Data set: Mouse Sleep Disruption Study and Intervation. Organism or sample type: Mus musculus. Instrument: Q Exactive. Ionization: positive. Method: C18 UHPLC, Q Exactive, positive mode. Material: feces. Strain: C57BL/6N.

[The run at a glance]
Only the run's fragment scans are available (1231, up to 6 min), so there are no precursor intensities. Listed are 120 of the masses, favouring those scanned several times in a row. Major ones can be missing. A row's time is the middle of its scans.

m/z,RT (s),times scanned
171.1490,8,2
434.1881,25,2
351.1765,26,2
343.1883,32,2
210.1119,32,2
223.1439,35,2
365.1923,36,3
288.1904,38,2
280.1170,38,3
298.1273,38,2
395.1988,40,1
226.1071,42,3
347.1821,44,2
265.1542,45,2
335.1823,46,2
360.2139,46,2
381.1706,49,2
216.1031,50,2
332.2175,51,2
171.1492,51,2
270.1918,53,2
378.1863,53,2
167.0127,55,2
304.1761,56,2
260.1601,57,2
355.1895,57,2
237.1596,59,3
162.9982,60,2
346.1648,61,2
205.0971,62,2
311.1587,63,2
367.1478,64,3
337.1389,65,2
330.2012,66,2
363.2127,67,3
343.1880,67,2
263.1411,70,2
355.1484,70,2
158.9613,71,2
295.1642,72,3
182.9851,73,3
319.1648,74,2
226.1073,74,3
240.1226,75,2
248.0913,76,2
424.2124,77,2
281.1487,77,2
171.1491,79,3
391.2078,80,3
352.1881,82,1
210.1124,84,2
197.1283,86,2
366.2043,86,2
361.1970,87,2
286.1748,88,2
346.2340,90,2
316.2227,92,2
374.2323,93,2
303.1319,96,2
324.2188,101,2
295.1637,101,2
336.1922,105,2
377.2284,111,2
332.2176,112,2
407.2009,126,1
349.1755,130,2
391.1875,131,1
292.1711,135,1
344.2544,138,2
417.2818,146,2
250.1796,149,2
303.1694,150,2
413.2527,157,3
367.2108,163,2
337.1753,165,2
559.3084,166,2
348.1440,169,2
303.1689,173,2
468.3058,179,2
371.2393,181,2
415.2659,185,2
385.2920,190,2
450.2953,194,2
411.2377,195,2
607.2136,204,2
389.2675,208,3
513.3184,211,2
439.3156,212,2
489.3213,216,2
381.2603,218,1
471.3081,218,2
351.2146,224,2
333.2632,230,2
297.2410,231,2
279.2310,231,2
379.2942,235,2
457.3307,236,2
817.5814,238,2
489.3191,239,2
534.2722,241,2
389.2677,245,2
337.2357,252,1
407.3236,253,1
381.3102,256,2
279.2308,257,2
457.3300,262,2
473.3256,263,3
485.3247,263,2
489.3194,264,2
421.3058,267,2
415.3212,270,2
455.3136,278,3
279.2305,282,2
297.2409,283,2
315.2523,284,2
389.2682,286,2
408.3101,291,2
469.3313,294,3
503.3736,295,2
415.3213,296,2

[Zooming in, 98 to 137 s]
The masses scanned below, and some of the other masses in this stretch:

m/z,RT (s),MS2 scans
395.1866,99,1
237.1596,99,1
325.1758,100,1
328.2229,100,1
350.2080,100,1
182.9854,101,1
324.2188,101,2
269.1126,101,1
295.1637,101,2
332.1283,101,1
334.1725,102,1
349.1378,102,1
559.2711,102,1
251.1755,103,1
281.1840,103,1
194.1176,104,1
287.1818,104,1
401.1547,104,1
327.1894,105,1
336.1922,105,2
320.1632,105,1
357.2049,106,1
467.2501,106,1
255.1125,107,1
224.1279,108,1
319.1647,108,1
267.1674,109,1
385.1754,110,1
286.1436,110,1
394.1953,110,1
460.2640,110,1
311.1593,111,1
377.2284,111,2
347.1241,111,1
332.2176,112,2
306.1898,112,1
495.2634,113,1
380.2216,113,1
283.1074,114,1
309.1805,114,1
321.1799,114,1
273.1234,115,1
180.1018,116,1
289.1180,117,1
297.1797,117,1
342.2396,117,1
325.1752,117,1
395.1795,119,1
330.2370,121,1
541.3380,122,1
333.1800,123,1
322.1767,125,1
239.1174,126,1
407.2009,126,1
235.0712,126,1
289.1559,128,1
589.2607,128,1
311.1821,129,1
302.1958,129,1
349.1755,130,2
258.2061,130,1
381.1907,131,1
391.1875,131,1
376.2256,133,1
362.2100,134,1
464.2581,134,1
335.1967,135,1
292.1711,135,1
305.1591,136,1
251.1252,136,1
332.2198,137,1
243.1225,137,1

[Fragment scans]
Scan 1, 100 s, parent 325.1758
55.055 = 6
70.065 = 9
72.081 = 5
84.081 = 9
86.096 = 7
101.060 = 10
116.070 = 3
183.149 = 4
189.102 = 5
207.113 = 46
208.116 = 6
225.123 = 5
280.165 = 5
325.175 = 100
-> Composition C16H25N2O5+; not identified further. A better scan would help confirm this.
Annotated peaks: 325.175: C16H25N2O5+ precursor; 225.123: C11H17N2O3+; 207.113: C11H15N2O2+; 189.102: C11H13N2O+; 183.149: C10H19N2O+; 116.070: C5H10NO2+; 101.060: C5H9O2+; 86.096: C5H12N+; 84.081: C5H10N+; 72.081: C4H10N+; 70.065: C4H8N+; 55.055: C4H7+

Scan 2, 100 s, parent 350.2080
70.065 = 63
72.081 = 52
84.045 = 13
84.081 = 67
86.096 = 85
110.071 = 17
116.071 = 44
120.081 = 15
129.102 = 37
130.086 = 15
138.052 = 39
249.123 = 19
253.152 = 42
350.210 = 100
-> By mass alone: 120.081 C8H10N+, 116.071 C5H10NO2+, 86.096 C5H12N+, 84.081 C5H10N+, 84.045 C4H6NO+, 72.081 C4H10N+, 70.065 C4H8N+.

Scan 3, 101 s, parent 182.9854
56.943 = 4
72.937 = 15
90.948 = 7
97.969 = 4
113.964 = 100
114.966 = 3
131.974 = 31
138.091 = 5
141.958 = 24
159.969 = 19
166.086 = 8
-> Likely inorganic or metal-containing ion.

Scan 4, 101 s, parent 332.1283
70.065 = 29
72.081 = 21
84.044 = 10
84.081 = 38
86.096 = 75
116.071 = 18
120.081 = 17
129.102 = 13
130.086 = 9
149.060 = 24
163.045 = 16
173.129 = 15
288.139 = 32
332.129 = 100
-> Losses from the precursor: CO2 to 288.139. By mass alone: 120.081 C8H10N+, 116.071 C5H10NO2+, 86.096 C5H12N+, 84.081 C5H10N+, 84.044 C4H6NO+, 72.081 C4H10N+, 70.065 C4H8N+.

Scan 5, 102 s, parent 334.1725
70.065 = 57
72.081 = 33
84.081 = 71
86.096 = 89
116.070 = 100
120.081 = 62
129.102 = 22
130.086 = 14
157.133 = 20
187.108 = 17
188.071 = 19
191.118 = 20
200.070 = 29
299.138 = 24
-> [M+H]+ of C17H23N3O4; a weak lead is Ala-Phe-Pro, CC(N)C(=O)NC(Cc1ccccc1)C(=O)N1CCCC1C(=O)O or something close to it.
Annotated peaks: 299.138: C17H19N2O3+ loss of H2O + NH3; 200.070: C12H10NO2+; 191.118: C11H15N2O+; 188.071: C11H10NO2+; 187.108: C8H15N2O3+; 157.133: C8H17N2O+; 129.102: C6H13N2O+; 120.081: C8H10N+; 116.070: C5H10NO2+; 86.096: C5H12N+; 84.081: C5H10N+; 72.081: C4H10N+; 70.065: C4H8N+

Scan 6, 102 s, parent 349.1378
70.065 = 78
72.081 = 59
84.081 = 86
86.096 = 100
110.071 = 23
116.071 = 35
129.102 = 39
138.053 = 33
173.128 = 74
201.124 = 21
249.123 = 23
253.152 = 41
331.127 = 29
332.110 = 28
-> Ion C17H21N2O6+, likely [M+H]+ of C17H20N2O6; structure open.
Annotated peaks: 331.127: C17H19N2O5+ loss of H2O; 249.123: C13H17N2O3+; 201.124: C9H17N2O3+; 129.102: C6H13N2O+; 116.071: C5H10NO2+; 86.096: C5H12N+; 84.081: C5H10N+; 72.081: C4H10N+; 70.065: C4H8N+

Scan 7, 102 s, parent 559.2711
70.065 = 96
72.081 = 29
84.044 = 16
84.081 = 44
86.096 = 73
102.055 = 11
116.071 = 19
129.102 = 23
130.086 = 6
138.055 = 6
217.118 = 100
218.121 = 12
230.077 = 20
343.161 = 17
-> Ion C23H39N6O10+, likely [M+H]+ of C23H38N6O10; structure open.
Annotated peaks: 230.077: C8H12N3O5+; 138.055: C7H8NO2+; 129.102: C6H13N2O+; 116.071: C5H10NO2+; 102.055: C4H8NO2+; 86.096: C5H12N+; 84.081: C5H10N+; 84.044: C4H6NO+; 72.081: C4H10N+; 70.065: C4H8N+

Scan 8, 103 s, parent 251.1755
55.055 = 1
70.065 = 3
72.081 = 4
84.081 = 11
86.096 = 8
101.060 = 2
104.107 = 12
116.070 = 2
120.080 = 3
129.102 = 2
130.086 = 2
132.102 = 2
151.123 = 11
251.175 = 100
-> Tentative composition C14H23N2O2+. The call may need more than this one scan.
Annotated peaks: 251.175: C14H23N2O2+ precursor; 151.123: C9H15N2+; 132.102: C6H14NO2+; 129.102: C6H13N2O+; 120.080: C8H10N+; 116.070: C5H10NO2+; 104.107: C5H14NO+; 101.060: C5H9O2+; 86.096: C5H12N+; 84.081: C5H10N+; 72.081: C4H10N+; 70.065: C4H8N+; 55.055: C4H7+

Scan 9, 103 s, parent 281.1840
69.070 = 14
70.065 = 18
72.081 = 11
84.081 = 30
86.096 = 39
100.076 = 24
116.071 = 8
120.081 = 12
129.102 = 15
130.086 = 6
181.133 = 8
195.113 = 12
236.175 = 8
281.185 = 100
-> Tentative composition C15H25N2O3+.
Annotated peaks: 281.185: C15H25N2O3+ precursor; 195.113: C10H15N2O2+ loss of C5H10O; 181.133: C10H17N2O+; 129.102: C6H13N2O+; 120.081: C8H10N+; 116.071: C5H10NO2+; 100.076: C5H10NO+; 86.096: C5H12N+; 84.081: C5H10N+; 72.081: C4H10N+; 70.065: C4H8N+; 69.070: C5H9+

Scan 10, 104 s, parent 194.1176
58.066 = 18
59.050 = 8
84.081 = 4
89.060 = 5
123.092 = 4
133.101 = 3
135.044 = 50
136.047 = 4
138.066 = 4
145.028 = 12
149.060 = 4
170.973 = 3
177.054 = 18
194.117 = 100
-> Tentative composition C11H16NO2+.
Ranked candidates for C11H16NO2 [M]+: 16% (4-carboxyphenyl)methyl-trimethylazanium, C[N+](C)(C)Cc1ccc(C(=O)O)cc1; 84% not listed
Annotated peaks: 194.117: C11H16NO2+ precursor; 149.060: C9H9O2+ loss of C2H7N; 135.044: C8H7O2+ loss of C3H9N; 133.101: C10H13+ loss of CH3NO2; 84.081: C5H10N+; 59.050: C3H7O+; 58.066: C3H8N+

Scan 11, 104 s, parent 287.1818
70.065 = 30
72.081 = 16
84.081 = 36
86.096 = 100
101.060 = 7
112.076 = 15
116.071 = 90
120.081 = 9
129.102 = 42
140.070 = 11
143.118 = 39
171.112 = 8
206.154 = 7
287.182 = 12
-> By mass alone: 86.096 C5H12N+, 84.081 C5H10N+, 72.081 C4H10N+, 70.065 C4H8N+.

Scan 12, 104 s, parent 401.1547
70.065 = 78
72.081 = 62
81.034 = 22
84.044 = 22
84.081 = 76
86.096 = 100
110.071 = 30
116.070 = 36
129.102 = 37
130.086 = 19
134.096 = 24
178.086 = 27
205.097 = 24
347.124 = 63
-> Losses from the precursor: 3 H2O to 347.124. By mass alone: 134.096 C9H12N+, 116.070 C5H10NO2+, 86.096 C5H12N+, 84.081 C5H10N+, 84.044 C4H6NO+, 72.081 C4H10N+, 70.065 C4H8N+. Ranked ion formulas (unconfirmed): C17H25N2O9+, score 0.31.

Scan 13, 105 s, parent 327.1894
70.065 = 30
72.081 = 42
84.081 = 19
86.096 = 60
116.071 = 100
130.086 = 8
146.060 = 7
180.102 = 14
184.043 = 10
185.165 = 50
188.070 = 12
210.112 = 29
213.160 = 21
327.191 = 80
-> Tentative composition C16H27N2O5+.
Annotated peaks: 327.191: C16H27N2O5+ precursor; 213.160: C11H21N2O2+; 210.112: C11H16NO3+; 185.165: C10H21N2O+; 180.102: C10H14NO2+; 146.060: C9H8NO+; 116.071: C5H10NO2+; 86.096: C5H12N+; 84.081: C5H10N+; 72.081: C4H10N+; 70.065: C4H8N+

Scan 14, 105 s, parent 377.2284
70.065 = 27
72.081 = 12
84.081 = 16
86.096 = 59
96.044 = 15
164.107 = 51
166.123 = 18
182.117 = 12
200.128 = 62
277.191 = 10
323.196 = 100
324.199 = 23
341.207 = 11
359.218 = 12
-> Ion C17H33N2O7+, likely [M+H]+ of C17H32N2O7; structure open. Class: Carboxylic acids and derivatives.
Annotated peaks: 359.218: C17H31N2O6+ loss of H2O; 341.207: C17H29N2O5+ loss of 2 H2O; 323.196: C17H27N2O4+ loss of 3 H2O; 277.191: C16H25N2O2+; 200.128: C10H18NO3+; 182.117: C10H16NO2+; 166.123: C10H16NO+; 164.107: C10H14NO+; 96.044: C5H6NO+; 86.096: C5H12N+; 84.081: C5H10N+; 72.081: C4H10N+; 70.065: C4H8N+

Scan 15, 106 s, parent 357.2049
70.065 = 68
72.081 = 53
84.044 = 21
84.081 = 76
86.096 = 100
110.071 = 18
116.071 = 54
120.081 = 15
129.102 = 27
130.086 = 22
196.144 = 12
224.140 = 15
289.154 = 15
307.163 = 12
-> By mass alone: 120.081 C8H10N+, 116.071 C5H10NO2+, 86.096 C5H12N+, 84.081 C5H10N+, 84.044 C4H6NO+, 72.081 C4H10N+, 70.065 C4H8N+.

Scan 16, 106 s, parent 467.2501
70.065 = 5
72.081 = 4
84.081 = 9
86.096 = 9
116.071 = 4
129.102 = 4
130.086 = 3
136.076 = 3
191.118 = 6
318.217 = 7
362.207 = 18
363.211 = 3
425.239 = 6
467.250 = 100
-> Tentative composition C22H35N4O7+.
Annotated peaks: 467.250: C22H35N4O7+ precursor; 425.239: C20H33N4O6+ loss of C2H2O; 362.207: C19H28N3O4+; 318.217: C18H28N3O2+; 191.118: C11H15N2O+; 136.076: C8H10NO+; 129.102: C6H13N2O+; 116.071: C5H10NO2+; 86.096: C5H12N+; 84.081: C5H10N+; 72.081: C4H10N+; 70.065: C4H8N+

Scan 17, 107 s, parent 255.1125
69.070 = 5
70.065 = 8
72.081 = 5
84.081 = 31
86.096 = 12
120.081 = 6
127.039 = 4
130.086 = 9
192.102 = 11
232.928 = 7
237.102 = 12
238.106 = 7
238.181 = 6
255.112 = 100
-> Tentative composition C15H15N2O2+.

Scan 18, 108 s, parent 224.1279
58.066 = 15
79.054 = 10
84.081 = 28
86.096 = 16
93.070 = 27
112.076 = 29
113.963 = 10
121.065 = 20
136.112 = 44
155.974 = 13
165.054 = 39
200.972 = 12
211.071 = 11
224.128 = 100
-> Tentative composition C12H18NO3+.
Annotated peaks: 224.128: C12H18NO3+ precursor; 165.054: C9H9O3+ loss of C3H9N; 136.112: C9H14N+ loss of C3H4O3; 121.065: C8H9O+; 112.076: C6H10NO+; 93.070: C7H9+; 86.096: C5H12N+; 84.081: C5H10N+; 79.054: C6H7+; 58.066: C3H8N+

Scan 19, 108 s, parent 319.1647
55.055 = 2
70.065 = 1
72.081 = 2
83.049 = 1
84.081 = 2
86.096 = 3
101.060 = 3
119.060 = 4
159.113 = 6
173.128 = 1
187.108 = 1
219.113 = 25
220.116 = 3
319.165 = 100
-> Tentative composition C17H23N2O4+.
Ranked candidates for C17H23N2O4 [M]+: 15% O=C(O)CCCCn1c[n+](CCCCC(=O)O)c2ccccc21 (in silico); 85% not listed
Annotated peaks: 319.165: C17H23N2O4+ precursor; 219.113: C12H15N2O2+; 187.108: C8H15N2O3+; 159.113: C7H15N2O2+; 119.060: C7H7N2+; 101.060: C5H9O2+; 86.096: C5H12N+; 84.081: C5H10N+; 83.049: C5H7O+; 72.081: C4H10N+; 55.055: C4H7+

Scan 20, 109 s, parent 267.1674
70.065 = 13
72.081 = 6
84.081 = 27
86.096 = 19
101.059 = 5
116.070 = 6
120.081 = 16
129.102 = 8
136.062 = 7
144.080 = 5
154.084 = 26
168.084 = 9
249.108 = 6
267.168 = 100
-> Ion C12H24N2NaO3+, likely [M+Na]+ of C12H24N2O3; structure open.
Ranked candidates for C12H24N2O3 [M+Na]+: 6% Isoleucylisoleucine, CCC(C)C(N)C(=O)NC(C(=O)O)C(C)CC; 4% H-Ile-Leu-OH, CCC(C)C(N)C(=O)NC(CC(C)C)C(=O)O; 4% Leucylleucine, CC(C)CC(N)C(=O)NC(CC(C)C)C(=O)O; 86% not listed
Annotated peaks: 267.168: C12H24N2NaO3+ precursor; 154.084: C6H13NNaO2+; 144.080: C10H10N+; 129.102: C6H13N2O+; 120.081: C8H10N+; 116.070: C5H10NO2+; 101.059: C5H9O2+; 86.096: C5H12N+; 84.081: C5H10N+; 72.081: C4H10N+; 70.065: C4H8N+

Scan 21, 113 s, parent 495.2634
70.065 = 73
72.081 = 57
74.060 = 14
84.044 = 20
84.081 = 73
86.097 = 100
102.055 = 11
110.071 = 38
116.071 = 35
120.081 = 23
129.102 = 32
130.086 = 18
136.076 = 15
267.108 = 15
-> By mass alone: 120.081 C8H10N+, 116.071 C5H10NO2+, 102.055 C4H8NO2+, 86.097 C5H12N+, 84.081 C5H10N+, 84.044 C4H6NO+, 74.060 C3H8NO+, 72.081 C4H10N+, 70.065 C4H8N+.

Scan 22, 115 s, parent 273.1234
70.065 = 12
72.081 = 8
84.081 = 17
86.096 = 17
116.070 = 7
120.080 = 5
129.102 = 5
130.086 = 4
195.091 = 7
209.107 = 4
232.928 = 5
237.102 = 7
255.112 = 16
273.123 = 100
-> Ion C15H17N2O3+, likely [M+H]+ of C15H16N2O3; structure open.
Ranked candidates for C15H16N2O3 [M+H]+: 28% 4-(9H-Pyrido[3,4-b]indol-1-yl)-1,2,4-butanetriol, OCC(O)CC(O)c1nccc2c1[nH]c1ccccc12; 72% not listed
Annotated peaks: 273.123: C15H17N2O3+ precursor; 255.112: C15H15N2O2+ loss of H2O; 237.102: C15H13N2O+ loss of 2 H2O; 209.107: C14H13N2+ loss of CH2O2 + H2O; 195.091: C13H11N2+ loss of C2H6O3; 120.080: C8H10N+; 116.070: C5H10NO2+; 86.096: C5H12N+; 84.081: C5H10N+; 72.081: C4H10N+; 70.065: C4H8N+

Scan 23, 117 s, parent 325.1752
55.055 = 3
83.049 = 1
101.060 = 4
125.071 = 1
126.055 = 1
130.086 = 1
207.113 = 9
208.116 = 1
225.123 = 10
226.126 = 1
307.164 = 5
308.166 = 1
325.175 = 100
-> Tentative composition C16H25N2O5+.
Annotated peaks: 325.175: C16H25N2O5+ precursor; 307.164: C16H23N2O4+ loss of H2O; 225.123: C11H17N2O3+; 207.113: C11H15N2O2+; 126.055: C6H8NO2+; 125.071: C6H9N2O+; 101.060: C5H9O2+; 83.049: C5H7O+; 55.055: C4H7+

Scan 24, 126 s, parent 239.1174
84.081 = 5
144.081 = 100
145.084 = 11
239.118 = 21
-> Tentative composition C15H15N2O+.
Ranked candidates for C15H14N2O [M+H]+: 11% O=c1ccccn1CCc1c[nH]c2ccccc12 (in silico); 5% 1-[2-(1H-indol-3-yl)ethyl]pyrrole-2-carbaldehyde, O=Cc1cccn1CCc1c[nH]c2ccccc12; 84% not listed
Annotated peaks: 239.118: C15H15N2O+ precursor; 144.081: C10H10N+ loss of C5H5NO; 84.081: C5H10N+

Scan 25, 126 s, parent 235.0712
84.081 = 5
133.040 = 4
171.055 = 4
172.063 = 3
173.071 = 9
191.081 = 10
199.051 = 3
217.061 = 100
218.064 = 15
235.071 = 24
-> Ion C11H11N2O4+, likely [M+H]+ of C11H10N2O4; structure open.
Annotated peaks: 235.071: C11H11N2O4+ precursor; 217.061: C11H9N2O3+ loss of H2O; 191.081: C10H11N2O2+ loss of CO2; 173.071: C10H9N2O+ loss of CH2O3; 171.055: C10H7N2O+ loss of CH2O2 + H2O

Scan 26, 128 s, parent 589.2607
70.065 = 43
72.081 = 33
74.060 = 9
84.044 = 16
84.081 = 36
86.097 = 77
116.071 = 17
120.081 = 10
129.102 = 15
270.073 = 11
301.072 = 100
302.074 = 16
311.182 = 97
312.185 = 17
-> By mass alone: 129.102 C6H13N2O+, 120.081 C8H10N+, 116.071 C5H10NO2+, 86.097 C5H12N+, 84.081 C5H10N+, 84.044 C4H6NO+, 74.060 C3H8NO+, 72.081 C4H10N+, 70.065 C4H8N+.

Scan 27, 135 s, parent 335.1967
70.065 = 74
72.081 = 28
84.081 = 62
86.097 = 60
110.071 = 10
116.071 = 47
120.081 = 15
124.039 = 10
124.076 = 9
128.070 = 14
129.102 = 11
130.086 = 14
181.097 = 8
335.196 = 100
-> Tentative composition C18H27N2O4+. The call may need more than this one scan.
Annotated peaks: 335.196: C18H27N2O4+ precursor; 181.097: C9H13N2O2+; 129.102: C6H13N2O+; 128.070: C6H10NO2+; 124.076: C7H10NO+; 124.039: C6H6NO2+; 120.081: C8H10N+; 116.071: C5H10NO2+; 86.097: C5H12N+; 84.081: C5H10N+; 72.081: C4H10N+; 70.065: C4H8N+

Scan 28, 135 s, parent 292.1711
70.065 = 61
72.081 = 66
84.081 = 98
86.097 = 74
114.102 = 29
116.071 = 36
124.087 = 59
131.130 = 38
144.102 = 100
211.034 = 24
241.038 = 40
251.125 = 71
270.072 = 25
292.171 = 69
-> By mass alone: 116.071 C5H10NO2+, 86.097 C5H12N+, 84.081 C5H10N+, 72.081 C4H10N+, 70.065 C4H8N+.

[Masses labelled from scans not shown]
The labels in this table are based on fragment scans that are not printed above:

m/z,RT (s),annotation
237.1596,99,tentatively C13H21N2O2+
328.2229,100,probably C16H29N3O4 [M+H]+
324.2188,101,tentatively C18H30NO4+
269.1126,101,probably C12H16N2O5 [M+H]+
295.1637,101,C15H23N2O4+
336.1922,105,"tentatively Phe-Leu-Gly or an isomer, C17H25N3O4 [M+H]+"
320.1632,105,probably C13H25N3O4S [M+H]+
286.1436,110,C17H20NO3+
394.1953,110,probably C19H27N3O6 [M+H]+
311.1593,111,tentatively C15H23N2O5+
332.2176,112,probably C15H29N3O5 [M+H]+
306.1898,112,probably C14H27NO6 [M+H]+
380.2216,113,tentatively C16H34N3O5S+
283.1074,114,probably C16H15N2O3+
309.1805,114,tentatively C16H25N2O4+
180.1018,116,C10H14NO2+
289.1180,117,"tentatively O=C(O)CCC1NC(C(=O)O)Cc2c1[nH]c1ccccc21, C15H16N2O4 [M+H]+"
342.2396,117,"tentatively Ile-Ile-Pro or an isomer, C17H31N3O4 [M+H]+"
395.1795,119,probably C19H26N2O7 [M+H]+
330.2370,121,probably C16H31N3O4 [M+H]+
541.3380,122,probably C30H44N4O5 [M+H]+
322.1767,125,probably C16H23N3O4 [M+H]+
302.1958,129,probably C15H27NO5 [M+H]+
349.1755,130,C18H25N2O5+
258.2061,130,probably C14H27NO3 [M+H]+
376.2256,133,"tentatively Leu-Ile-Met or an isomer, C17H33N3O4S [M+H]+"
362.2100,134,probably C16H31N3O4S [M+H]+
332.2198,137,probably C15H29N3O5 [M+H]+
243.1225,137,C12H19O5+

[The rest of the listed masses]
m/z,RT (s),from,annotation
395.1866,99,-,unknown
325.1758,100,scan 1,probably C16H25N2O5+
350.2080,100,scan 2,unknown
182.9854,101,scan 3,probably an inorganic or metal-containing ion
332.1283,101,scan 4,unknown
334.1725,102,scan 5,"tentatively Ala-Phe-Pro or an isomer, C17H23N3O4 [M+H]+"
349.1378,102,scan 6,probably C17H20N2O6 [M+H]+
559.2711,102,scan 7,probably C23H38N6O10 [M+H]+
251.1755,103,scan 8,tentatively C14H23N2O2+
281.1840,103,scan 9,tentatively C15H25N2O3+
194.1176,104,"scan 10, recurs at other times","tentatively C11H16NO2+ (perhaps background, or a peak's tail)"
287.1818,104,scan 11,unknown
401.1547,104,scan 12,unknown
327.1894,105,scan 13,tentatively C16H27N2O5+
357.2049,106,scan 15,unknown
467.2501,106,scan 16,tentatively C22H35N4O7+
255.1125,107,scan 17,tentatively C15H15N2O2+
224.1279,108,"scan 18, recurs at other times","tentatively C12H18NO3+ (perhaps background, or a peak's tail)"
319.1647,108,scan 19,tentatively C17H23N2O4+
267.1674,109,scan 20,probably C12H24N2O3 [M+Na]+
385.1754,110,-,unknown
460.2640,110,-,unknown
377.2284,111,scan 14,probably C17H32N2O7 [M+H]+
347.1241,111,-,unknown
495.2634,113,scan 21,unknown
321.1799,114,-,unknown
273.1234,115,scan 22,probably C15H16N2O3 [M+H]+
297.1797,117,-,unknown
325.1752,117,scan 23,tentatively C16H25N2O5+
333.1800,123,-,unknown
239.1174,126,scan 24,tentatively C15H15N2O+
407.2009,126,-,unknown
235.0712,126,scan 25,probably C11H10N2O4 [M+H]+
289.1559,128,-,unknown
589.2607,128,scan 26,unknown
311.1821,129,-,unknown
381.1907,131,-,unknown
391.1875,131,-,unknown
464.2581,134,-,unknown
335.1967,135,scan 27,tentatively C18H27N2O4+
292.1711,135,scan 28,unknown
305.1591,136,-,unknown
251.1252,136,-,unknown